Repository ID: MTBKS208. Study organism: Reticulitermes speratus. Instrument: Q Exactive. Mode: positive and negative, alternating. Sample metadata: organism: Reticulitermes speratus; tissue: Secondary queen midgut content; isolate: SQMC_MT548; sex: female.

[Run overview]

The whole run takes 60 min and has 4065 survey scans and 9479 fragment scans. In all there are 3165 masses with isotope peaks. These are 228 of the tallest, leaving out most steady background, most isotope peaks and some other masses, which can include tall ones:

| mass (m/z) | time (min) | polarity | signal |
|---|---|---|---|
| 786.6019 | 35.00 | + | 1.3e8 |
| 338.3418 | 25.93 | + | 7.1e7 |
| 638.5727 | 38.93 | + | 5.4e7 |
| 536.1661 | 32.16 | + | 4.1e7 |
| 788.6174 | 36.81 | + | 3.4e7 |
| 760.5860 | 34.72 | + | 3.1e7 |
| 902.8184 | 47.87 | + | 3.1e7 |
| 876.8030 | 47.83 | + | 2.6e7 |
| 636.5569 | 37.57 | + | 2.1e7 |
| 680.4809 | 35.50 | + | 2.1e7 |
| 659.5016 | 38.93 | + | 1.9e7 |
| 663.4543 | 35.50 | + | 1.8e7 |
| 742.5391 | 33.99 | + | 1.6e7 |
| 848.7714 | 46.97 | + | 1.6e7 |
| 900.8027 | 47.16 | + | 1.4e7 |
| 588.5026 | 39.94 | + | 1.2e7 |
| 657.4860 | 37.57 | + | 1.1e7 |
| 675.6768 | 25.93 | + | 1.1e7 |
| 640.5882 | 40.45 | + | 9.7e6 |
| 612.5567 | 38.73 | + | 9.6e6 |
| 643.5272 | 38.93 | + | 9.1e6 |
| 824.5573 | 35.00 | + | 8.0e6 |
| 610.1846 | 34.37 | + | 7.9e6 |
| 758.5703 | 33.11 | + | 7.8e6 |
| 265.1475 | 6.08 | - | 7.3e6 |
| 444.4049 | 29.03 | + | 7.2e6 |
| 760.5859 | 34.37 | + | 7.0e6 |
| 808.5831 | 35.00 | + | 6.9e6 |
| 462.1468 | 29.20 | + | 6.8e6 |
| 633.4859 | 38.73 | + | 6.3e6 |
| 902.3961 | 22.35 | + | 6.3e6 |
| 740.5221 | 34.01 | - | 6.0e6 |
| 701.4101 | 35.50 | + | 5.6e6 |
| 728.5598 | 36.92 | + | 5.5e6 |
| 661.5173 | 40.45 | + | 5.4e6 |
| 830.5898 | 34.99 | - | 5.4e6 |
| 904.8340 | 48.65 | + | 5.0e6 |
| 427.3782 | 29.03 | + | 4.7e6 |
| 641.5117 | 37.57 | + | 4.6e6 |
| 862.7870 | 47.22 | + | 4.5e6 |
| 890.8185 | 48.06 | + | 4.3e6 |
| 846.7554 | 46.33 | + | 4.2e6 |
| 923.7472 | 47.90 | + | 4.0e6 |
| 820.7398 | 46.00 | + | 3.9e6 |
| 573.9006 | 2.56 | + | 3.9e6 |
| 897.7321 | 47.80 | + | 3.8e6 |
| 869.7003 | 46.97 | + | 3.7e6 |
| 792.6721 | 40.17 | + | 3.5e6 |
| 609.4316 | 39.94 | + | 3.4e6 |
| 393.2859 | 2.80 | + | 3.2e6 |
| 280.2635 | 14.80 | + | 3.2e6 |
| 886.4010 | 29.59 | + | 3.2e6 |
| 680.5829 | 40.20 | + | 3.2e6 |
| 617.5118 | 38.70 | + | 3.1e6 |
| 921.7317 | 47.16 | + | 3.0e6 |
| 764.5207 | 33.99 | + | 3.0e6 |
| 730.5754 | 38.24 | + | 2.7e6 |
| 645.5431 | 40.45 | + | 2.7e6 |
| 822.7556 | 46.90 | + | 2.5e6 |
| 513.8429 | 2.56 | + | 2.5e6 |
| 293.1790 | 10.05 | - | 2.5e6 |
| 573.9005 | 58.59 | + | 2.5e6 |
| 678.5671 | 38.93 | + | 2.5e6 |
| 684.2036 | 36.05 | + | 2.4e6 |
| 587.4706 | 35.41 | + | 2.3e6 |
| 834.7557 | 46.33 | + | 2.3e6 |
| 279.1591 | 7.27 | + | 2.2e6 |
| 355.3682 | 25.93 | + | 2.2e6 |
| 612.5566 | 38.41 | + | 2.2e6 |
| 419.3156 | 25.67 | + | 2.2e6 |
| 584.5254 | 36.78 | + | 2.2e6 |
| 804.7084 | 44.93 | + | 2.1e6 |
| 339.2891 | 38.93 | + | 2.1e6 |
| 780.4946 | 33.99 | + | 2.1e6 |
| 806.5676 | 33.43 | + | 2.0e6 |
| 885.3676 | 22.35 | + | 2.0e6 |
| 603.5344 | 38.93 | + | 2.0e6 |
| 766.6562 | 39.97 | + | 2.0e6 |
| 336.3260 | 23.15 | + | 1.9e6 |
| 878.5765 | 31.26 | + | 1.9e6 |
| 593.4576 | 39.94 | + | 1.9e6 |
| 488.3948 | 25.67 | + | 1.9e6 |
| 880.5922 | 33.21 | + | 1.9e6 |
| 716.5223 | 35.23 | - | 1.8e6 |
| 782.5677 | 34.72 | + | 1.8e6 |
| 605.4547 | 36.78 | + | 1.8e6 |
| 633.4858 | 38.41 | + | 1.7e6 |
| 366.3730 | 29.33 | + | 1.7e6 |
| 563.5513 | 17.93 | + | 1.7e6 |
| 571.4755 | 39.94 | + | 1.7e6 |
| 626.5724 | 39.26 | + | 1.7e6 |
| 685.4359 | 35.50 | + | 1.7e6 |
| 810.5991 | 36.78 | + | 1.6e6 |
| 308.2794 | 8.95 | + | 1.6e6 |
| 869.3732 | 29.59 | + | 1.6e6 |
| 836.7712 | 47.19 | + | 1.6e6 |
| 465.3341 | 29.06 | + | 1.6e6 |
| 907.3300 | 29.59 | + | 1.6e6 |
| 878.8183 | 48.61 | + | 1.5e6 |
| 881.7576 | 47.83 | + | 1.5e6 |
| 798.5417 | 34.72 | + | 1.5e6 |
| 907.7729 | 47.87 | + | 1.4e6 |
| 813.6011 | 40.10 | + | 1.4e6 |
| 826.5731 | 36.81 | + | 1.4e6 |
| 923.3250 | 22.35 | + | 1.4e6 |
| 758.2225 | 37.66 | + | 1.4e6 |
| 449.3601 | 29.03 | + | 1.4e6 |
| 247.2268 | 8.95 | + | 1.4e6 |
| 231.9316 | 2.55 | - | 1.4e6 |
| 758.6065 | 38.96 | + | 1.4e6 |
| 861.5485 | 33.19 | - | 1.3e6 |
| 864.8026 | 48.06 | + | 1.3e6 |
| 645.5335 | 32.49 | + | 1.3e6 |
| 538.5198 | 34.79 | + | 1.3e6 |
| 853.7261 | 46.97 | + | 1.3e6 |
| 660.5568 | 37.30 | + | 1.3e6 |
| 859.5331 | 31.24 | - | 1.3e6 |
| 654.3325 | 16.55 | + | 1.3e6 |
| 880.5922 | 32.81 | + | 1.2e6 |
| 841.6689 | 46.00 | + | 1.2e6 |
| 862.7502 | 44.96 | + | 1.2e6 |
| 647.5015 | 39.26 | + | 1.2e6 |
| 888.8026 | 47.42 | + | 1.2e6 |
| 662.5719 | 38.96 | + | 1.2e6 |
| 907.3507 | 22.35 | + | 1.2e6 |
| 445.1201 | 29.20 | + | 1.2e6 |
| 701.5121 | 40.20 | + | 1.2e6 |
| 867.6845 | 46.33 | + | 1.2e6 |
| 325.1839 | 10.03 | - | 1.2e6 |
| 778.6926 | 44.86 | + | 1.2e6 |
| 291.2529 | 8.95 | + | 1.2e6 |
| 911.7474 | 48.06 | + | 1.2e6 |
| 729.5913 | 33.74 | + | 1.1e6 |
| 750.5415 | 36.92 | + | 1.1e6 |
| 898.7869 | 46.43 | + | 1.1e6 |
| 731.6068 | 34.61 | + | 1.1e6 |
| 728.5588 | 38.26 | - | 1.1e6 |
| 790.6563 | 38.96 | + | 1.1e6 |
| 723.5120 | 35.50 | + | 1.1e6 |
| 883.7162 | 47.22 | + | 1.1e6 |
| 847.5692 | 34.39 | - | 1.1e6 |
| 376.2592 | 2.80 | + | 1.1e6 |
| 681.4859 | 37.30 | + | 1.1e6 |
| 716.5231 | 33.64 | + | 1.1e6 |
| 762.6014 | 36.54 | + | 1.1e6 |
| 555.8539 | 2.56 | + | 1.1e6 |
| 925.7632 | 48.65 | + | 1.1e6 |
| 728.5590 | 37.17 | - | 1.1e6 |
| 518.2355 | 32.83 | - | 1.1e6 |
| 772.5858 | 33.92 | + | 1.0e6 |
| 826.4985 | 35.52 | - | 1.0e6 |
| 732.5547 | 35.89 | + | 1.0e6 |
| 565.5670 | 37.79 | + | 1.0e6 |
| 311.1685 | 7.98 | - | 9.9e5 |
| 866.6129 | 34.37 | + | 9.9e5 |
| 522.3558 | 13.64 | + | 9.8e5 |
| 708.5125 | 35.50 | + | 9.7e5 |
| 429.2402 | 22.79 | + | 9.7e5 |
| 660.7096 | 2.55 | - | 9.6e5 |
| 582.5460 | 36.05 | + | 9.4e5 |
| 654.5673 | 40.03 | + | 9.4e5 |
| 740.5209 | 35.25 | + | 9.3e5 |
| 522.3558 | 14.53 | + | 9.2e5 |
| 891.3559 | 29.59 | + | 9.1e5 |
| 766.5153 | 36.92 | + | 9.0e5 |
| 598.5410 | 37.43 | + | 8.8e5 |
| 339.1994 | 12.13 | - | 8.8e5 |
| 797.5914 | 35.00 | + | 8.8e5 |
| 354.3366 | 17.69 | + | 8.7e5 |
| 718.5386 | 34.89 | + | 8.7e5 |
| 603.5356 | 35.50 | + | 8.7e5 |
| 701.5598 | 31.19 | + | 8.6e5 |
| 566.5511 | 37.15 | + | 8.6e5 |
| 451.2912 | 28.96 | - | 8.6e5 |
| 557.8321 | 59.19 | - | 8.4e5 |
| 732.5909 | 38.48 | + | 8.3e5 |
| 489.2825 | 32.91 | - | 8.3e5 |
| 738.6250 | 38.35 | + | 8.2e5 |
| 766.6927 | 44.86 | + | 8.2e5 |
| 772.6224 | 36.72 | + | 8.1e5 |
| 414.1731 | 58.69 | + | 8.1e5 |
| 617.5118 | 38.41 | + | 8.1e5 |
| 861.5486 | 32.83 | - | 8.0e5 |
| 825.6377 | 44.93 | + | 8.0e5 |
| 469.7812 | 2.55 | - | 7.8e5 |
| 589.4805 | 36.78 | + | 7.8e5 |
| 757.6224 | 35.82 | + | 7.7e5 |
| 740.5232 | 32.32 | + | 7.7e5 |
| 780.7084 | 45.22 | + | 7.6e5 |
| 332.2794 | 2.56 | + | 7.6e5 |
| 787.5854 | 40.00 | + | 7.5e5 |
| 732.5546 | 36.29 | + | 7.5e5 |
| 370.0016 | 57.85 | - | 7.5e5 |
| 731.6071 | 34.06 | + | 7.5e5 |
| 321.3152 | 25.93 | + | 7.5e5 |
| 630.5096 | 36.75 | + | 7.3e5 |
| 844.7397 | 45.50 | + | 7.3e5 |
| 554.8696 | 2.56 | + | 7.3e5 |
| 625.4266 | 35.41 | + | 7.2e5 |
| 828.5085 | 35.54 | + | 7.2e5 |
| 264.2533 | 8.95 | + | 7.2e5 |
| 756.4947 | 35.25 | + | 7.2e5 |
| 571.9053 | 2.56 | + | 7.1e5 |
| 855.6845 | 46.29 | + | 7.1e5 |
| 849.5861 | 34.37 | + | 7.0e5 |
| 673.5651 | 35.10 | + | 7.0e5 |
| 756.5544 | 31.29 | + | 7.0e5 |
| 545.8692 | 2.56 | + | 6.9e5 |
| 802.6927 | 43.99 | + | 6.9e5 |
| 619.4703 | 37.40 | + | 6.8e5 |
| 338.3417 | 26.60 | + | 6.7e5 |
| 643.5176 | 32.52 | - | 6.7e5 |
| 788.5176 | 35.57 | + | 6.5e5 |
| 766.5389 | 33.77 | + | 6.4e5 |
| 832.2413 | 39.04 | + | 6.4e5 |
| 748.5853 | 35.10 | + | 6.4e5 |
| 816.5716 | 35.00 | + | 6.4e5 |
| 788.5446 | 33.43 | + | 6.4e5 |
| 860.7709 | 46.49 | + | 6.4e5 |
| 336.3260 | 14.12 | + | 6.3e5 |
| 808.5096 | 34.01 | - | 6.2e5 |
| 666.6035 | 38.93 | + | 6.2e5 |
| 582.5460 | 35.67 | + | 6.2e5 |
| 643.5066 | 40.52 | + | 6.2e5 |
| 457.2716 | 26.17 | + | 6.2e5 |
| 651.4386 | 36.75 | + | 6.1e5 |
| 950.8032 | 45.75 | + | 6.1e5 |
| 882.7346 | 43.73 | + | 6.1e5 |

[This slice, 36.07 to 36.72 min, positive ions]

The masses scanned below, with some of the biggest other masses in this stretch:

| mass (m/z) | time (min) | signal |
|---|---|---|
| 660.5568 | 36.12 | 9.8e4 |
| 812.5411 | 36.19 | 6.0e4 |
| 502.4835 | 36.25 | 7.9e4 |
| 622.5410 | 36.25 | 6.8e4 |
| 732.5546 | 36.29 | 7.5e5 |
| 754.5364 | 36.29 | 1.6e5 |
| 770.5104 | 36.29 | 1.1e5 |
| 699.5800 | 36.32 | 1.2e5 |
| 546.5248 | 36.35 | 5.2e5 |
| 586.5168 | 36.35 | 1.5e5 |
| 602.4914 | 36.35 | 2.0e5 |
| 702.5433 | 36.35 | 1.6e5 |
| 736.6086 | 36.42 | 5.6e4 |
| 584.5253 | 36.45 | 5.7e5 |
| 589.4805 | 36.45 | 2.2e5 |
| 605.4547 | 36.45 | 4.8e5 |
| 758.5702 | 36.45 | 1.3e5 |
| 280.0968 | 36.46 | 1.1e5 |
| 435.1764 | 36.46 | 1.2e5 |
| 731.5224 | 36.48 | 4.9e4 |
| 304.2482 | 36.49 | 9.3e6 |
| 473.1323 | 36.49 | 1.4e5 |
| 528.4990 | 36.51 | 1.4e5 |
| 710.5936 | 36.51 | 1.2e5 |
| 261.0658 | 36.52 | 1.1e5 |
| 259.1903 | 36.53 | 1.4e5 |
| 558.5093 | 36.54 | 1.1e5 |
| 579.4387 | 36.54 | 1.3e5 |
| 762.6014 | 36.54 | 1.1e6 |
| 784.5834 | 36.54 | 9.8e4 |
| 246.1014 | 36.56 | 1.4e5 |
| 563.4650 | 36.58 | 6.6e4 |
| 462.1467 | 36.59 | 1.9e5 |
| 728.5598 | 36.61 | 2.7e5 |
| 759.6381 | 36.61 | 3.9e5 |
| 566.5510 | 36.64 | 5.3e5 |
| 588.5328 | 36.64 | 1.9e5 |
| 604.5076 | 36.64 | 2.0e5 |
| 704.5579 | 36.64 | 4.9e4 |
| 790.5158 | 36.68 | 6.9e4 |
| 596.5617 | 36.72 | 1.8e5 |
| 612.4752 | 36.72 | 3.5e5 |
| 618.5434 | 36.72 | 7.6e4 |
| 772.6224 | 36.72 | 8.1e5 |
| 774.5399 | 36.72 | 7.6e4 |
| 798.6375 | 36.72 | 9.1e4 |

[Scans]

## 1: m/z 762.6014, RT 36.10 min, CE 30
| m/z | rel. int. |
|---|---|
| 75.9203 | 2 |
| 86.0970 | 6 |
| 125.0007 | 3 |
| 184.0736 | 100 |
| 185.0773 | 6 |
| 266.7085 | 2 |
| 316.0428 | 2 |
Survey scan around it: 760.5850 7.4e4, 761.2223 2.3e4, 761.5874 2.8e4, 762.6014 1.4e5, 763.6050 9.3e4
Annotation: PC 34:0, C42H84NO8P, [M+H]+; phosphatidylcholine by its class-specific fragments.
Peak assignments:
  184.0736 C5H15NO4P+
  86.0970 C5H12N+

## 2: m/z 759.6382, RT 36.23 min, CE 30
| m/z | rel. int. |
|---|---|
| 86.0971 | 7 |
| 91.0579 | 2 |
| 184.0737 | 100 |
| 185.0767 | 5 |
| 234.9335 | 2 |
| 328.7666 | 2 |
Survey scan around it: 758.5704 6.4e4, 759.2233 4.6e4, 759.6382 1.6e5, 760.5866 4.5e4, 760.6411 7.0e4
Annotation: sphingomyelin; SM 38:1;O2; C43H87N2O6P; [M+H]+. Sum composition; the individual chains are not resolved.
Peak assignments:
  184.0737 C5H15NO4P+
  86.0971 C5H12N+

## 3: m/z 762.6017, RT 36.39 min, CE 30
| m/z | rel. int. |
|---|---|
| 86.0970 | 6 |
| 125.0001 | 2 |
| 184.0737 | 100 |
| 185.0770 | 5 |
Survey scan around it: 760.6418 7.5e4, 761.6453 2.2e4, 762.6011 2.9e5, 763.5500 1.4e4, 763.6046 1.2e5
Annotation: PC 34:0, C42H84NO8P, [M+H]+; phosphatidylcholine by its class-specific fragments.
Peak assignments:
  184.0737 C5H15NO4P+
  86.0970 C5H12N+

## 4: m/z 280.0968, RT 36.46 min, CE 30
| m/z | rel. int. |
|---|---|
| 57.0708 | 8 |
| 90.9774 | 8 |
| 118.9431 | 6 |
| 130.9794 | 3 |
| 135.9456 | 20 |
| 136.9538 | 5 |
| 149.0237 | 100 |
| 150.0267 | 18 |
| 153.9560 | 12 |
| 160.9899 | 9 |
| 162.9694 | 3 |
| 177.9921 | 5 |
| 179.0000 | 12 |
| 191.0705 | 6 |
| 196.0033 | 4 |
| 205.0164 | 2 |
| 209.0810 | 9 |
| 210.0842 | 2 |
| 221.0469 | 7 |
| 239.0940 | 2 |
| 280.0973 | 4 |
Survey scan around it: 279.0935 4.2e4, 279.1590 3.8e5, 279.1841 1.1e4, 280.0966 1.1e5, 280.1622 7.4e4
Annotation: Ranked ion formulas (unconfirmed): C17H14NO3+ 0.13. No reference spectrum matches.

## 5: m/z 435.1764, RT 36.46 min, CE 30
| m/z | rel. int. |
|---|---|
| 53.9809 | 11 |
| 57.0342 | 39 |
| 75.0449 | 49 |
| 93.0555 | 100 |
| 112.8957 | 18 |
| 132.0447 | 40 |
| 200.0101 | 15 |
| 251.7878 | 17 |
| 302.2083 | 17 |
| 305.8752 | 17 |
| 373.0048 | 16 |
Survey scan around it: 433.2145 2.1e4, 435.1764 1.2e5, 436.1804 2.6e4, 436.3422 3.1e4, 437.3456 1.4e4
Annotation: Ion formula probably C21H27N2O8+. (p = 0.63).
Possible structures for C21H26N2O8 [M+H]+ (probability):
  O=C(Nc1ccc(Cc2ccc(NC(=O)OCC(O)CO)cc2)cc1)OCC(O)CO (in silico): 0.18
  none of these: 0.82
Peak assignments:
  132.0447 C8H6NO+
  93.0555 C3H9O3+
  75.0449 C3H7O2+
  57.0342 C3H5O+

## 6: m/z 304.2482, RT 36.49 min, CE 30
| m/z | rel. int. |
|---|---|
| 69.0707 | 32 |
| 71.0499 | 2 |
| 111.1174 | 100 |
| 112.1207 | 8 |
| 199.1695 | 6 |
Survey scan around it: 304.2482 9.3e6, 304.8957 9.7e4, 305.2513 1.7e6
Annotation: Likely 2,2,4-Trimethyl-1,3-pentadienol diisobutyrate, CC(C)C(=O)OCC(C)(C)C(OC(=O)C(C)C)C(C)C (C16H30O4, [M+NH4]+). (p = 0.87). Class: Carboxylic acids and derivatives.
Possible structures for C16H30O4 [M+NH4]+ (probability):
  2,2,4-Trimethyl-1,3-pentadienol diisobutyrate, CC(C)C(=O)OCC(C)(C)C(OC(=O)C(C)C)C(C)C: 0.87
  (3-butanoyloxy-2,2,4-trimethylpentyl) butanoate, CCCC(=O)OCC(C)(C)C(OC(=O)CCC)C(C)C: 0.04
  none of these: 0.09
Peak assignments:
  199.1695 C12H23O2+
  111.1174 C8H15+
  69.0707 C5H9+

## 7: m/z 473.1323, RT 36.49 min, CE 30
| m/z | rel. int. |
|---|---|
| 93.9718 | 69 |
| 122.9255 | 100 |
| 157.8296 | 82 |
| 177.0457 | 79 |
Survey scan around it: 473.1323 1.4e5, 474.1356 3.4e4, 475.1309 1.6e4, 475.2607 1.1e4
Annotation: Ion formula probably C21H26KN2O8+. This ion alone may not settle the call. Some main peaks are unassigned, so the spectrum may be mixed.

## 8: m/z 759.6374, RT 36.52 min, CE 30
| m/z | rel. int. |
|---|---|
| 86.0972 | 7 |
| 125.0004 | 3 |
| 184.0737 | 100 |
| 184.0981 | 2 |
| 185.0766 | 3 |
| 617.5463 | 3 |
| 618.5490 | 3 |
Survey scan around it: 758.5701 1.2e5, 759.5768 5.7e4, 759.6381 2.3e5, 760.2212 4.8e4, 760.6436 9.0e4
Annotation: [M+H]+ of SM 38:1;O2, C43H87N2O6P (rule-based lipid annotation). Sum composition; the individual chains are not resolved.
Peak assignments:
  184.0737 C5H15NO4P+
  86.0972 C5H12N+

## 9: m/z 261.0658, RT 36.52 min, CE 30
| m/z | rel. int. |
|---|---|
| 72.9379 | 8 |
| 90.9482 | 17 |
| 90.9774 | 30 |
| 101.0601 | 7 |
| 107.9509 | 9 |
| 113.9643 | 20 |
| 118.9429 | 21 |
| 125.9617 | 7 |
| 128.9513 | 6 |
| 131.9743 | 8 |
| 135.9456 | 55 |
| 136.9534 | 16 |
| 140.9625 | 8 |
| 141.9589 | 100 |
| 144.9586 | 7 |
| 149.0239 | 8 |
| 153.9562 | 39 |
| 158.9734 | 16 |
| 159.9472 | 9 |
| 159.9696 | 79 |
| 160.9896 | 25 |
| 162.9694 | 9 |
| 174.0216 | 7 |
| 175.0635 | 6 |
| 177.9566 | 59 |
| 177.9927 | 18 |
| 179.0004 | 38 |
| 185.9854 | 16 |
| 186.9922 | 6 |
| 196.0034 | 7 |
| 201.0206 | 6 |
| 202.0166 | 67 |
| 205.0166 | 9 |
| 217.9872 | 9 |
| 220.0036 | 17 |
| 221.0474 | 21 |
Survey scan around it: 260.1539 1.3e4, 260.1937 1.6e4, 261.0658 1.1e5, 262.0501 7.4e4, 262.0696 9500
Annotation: Likely iron adduct ion: FeC9H19NO4+. (p = 0.83)

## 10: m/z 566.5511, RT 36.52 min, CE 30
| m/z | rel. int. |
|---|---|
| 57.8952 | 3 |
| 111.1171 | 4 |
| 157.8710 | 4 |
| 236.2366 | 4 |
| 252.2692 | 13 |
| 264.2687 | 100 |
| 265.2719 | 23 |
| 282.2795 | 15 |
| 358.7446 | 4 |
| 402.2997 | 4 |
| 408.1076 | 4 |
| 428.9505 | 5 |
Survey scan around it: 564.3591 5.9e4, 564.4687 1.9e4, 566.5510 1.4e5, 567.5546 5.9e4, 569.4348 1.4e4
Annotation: The fragments point to ceramide: Cer 18:1;O2/18:0, C36H71NO3, [M+H]+.
Peak assignments:
  282.2795 C18H36NO+
  264.2687 C18H34N+
  252.2692 C17H34N+

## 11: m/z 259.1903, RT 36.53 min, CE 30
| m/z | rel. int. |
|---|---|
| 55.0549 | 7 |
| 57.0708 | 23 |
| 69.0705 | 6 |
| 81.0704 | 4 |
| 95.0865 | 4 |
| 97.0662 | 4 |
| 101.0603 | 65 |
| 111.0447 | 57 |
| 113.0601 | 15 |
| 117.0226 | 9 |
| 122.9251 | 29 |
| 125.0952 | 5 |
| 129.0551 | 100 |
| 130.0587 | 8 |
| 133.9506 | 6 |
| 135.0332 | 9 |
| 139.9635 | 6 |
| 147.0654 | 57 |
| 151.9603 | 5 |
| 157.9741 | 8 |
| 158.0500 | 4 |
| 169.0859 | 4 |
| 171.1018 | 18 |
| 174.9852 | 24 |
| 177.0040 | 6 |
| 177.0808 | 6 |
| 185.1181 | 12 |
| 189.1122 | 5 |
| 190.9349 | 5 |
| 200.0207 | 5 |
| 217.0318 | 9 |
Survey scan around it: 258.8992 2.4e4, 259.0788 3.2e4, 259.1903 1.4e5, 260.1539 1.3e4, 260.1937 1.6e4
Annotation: Tentatively dibutyladipate, CCCCOC(=O)CCCCC(=O)OCCCC (C14H26O4, [M+H]+). (p = 0.54).
Possible structures for C14H26O4 [M+H]+ (probability):
  dibutyladipate, CCCCOC(=O)CCCCC(=O)OCCCC: 0.54
  Diisobutyl adipate, CC(C)COC(=O)CCCCC(=O)OCC(C)C: 0.19
  none of these: 0.27
Peak assignments:
  189.1122 C9H17O4+ loss of C5H10
  185.1181 C10H17O3+ loss of C4H10O
  171.1018 C9H15O3+ loss of C5H12O
  147.0654 C6H11O4+
  129.0551 C6H9O3+
  113.0601 C6H9O2+
  111.0447 C6H7O2+
  101.0603 C5H9O2+
  95.0865 C7H11+
  81.0704 C6H9+
  69.0705 C5H9+
  57.0708 C4H9+
  55.0549 C4H7+

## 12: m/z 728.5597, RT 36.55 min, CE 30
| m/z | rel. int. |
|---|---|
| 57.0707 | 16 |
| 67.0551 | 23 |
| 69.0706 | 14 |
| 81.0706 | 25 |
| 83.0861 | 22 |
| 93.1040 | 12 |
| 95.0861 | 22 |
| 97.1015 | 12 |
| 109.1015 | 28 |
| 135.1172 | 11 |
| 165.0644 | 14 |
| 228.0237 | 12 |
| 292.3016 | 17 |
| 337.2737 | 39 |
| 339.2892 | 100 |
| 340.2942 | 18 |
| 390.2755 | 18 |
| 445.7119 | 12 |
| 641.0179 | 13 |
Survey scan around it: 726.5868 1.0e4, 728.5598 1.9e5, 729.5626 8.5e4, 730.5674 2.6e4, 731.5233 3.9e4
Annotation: Composition C41H79NO7P+; not identified further. (p = 1.00). Class: Glycerophospholipids.
Peak assignments:
  337.2737 C21H37O3+
  292.3016 C20H38N+
  135.1172 C10H15+
  109.1015 C8H13+
  97.1015 C7H13+
  95.0861 C7H11+
  83.0861 C6H11+
  81.0706 C6H9+
  69.0706 C5H9+
  67.0551 C5H7+
  57.0707 C4H9+

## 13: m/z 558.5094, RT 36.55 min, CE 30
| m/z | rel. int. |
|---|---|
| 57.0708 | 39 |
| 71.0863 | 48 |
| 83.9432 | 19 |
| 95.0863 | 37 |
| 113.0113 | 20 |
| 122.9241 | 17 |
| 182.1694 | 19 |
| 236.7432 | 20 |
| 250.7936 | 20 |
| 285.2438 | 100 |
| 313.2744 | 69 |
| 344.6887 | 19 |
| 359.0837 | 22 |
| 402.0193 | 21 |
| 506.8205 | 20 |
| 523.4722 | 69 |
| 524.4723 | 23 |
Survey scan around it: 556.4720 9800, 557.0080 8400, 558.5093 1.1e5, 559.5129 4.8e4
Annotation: [M+NH4]+ of DG 14:0_16:0, C33H64O5 (rule-based lipid annotation).
Peak assignments:
  523.4722 C33H63O4+ loss of H2O + NH3
  313.2744 C19H37O3+
  285.2438 C17H33O3+
  95.0863 C7H11+
  71.0863 C5H11+
  57.0708 C4H9+

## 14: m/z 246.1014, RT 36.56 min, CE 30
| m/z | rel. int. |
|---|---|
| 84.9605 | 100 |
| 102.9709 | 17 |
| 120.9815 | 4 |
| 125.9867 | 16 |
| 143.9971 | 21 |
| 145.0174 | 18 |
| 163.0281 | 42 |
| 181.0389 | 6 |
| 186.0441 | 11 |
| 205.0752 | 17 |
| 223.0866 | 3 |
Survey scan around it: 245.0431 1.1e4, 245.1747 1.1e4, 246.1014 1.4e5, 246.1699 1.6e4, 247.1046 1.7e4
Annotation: Likely calcium adduct ion: CaC9H20NO4+. (p = 0.85)

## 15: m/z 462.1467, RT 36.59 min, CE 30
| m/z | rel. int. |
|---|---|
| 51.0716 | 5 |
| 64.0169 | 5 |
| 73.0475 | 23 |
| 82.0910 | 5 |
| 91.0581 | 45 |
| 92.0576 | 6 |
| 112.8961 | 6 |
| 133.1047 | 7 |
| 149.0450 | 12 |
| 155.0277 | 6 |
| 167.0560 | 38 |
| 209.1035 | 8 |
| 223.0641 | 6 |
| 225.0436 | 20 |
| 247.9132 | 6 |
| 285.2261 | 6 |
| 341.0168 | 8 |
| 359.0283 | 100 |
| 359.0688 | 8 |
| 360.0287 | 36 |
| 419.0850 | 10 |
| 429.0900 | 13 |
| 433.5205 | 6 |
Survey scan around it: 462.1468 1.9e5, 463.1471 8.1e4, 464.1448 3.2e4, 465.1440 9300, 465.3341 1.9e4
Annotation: Likely siloxane background ion. (p = 0.95)

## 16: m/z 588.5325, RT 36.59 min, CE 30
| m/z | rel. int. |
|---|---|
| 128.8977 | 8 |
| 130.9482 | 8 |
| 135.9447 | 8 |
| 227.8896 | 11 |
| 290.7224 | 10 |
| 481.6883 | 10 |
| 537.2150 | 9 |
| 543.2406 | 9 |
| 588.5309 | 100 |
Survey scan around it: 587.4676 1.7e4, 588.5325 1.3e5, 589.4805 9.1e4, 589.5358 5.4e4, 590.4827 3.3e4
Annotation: Appears at about the same time as scan 10, and together they fit one molecule, C36H71NO3, as [M+H]+ there and [M+Na]+ here. The ion is then C36H71NNaO3+.

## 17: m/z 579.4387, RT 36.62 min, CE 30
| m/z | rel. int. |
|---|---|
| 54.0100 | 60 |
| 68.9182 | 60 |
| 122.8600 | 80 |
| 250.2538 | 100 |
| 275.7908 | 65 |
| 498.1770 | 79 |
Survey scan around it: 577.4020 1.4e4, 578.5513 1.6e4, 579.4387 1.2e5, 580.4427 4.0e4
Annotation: Elutes with scan 13, and the two masses fit one molecule, C33H64O5, as [M+NH4]+ there and [M+K]+ here. So this ion is probably C33H64KO5+.

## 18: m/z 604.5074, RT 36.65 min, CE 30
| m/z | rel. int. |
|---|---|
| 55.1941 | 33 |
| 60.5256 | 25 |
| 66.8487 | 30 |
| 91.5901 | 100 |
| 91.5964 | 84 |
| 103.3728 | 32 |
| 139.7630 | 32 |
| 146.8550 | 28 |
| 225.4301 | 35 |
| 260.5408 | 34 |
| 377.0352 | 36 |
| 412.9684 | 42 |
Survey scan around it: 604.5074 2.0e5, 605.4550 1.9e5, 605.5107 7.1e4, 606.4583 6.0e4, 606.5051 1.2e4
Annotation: Comes out with scan 10, and together they fit one molecule, C36H71NO3, as [M+H]+ there and [M+K]+ here. So this ion is probably C36H71KNO3+.

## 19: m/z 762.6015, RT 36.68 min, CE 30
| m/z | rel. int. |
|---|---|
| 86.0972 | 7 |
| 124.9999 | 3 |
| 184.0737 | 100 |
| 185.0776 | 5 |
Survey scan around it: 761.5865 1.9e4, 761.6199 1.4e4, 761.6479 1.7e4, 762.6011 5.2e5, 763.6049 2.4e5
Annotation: Lipid: PC 34:0 (C42H84NO8P, [M+H]+).
Peak assignments:
  184.0737 C5H15NO4P+
  86.0972 C5H12N+

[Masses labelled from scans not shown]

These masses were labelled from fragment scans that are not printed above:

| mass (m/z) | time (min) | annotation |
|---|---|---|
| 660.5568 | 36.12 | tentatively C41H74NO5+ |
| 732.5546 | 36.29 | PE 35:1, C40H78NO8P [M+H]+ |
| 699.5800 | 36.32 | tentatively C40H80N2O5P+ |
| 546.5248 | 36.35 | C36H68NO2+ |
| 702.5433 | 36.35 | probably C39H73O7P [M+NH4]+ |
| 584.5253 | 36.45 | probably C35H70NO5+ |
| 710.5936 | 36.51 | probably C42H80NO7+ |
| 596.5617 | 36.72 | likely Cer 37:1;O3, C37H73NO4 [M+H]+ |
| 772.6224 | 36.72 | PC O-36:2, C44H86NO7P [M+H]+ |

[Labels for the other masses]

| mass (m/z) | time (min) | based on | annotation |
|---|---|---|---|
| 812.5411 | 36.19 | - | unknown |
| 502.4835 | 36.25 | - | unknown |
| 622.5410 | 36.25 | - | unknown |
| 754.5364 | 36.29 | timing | probably [M+Na]+ of the molecule that gives 732.5546 (PE 35:1) |
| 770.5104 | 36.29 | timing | probably [M+K]+ of the molecule that gives 732.5546 (PE 35:1) |
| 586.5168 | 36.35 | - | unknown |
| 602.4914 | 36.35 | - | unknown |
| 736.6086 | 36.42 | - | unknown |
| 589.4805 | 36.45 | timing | probably [M+Na]+ of the molecule that gives 584.5253 (C35H66O5) |
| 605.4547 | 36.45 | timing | probably [M+K]+ of the molecule that gives 584.5253 (C35H66O5) |
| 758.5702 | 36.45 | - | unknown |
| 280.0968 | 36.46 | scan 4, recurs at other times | unknown (perhaps background, or a peak's tail) |
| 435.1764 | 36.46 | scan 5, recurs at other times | tentatively C21H27N2O8+ (perhaps background, or a peak's tail) |
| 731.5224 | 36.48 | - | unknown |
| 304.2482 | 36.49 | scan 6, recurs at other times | likely 2,2,4-Trimethyl-1,3-pentadienol diisobutyrate, C16H30O4 [M+NH4]+, usually a lab contaminant (perhaps background, or a peak's tail) |
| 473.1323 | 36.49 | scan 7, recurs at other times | tentatively C21H26KN2O8+ (the spectrum may be mixed) (perhaps background, or a peak's tail) |
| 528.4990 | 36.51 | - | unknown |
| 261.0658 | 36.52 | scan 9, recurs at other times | probably an iron adduct ion (perhaps background, or a peak's tail) |
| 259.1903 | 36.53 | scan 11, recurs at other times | tentatively dibutyladipate, C14H26O4 [M+H]+, usually a lab contaminant (perhaps background, or a peak's tail) |
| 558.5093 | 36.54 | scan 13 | DG 14:0_16:0, C33H64O5 [M+NH4]+ |
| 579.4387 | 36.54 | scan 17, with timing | probably [M+K]+ of the molecule that gives 558.5093 (DG 14:0_16:0) |
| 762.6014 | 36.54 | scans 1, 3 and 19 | PC 34:0, C42H84NO8P [M+H]+ |
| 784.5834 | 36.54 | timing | probably [M+Na]+ of the molecule that gives 762.6014 (PC 34:0) |
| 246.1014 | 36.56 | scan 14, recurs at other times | probably a calcium adduct ion (perhaps background, or a peak's tail) |
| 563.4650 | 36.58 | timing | probably [M+Na]+ of the molecule that gives 558.5093 (DG 14:0_16:0) |
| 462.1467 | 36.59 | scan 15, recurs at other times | probably a siloxane background ion (perhaps background, or a peak's tail) |
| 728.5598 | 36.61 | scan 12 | C41H79NO7P+ |
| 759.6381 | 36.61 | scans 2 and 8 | SM 38:1;O2, C43H87N2O6P [M+H]+ |
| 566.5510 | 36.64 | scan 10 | Cer 18:1;O2/18:0, C36H71NO3 [M+H]+ |
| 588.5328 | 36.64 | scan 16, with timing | probably [M+Na]+ of the molecule that gives 566.5510 (Cer 18:1;O2/18:0) |
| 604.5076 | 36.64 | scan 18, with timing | probably [M+K]+ of the molecule that gives 566.5510 (Cer 18:1;O2/18:0) |
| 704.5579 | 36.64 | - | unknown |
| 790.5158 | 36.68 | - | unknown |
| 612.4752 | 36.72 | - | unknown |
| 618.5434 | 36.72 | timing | probably [M+Na]+ of the molecule that gives 596.5617 (likely Cer 37:1;O3) |
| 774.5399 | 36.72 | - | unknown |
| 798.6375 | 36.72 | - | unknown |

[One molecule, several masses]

- At 36.29 min, 3 masses probably come from one molecule, PE 35:1 (C40H78NO8P): 732.5546 [M+H]+, 754.5364 [M+Na]+ and 770.5104 [M+K]+.
- At 36.45 min, 3 masses probably come from one molecule, C35H66O5: 584.5253 [M+NH4]+, 589.4805 [M+Na]+ and 605.4547 [M+K]+.
- At 36.54 min, 2 masses probably come from one molecule, PC 34:0 (C42H84NO8P): 762.6014 [M+H]+ and 784.5834 [M+Na]+.
- At 36.54 min, 3 masses probably come from one molecule, DG 14:0_16:0 (C33H64O5): 558.5093 [M+NH4]+, 563.4650 [M+Na]+ and 579.4387 [M+K]+.
- At 36.64 min, 3 masses probably come from one molecule, Cer 18:1;O2/18:0 (C36H71NO3): 566.5510 [M+H]+, 588.5328 [M+Na]+ and 604.5076 [M+K]+.
- At 36.72 min, 2 masses probably come from one molecule, likely Cer 37:1;O3 (C37H73NO4): 596.5617 [M+H]+ and 618.5434 [M+Na]+.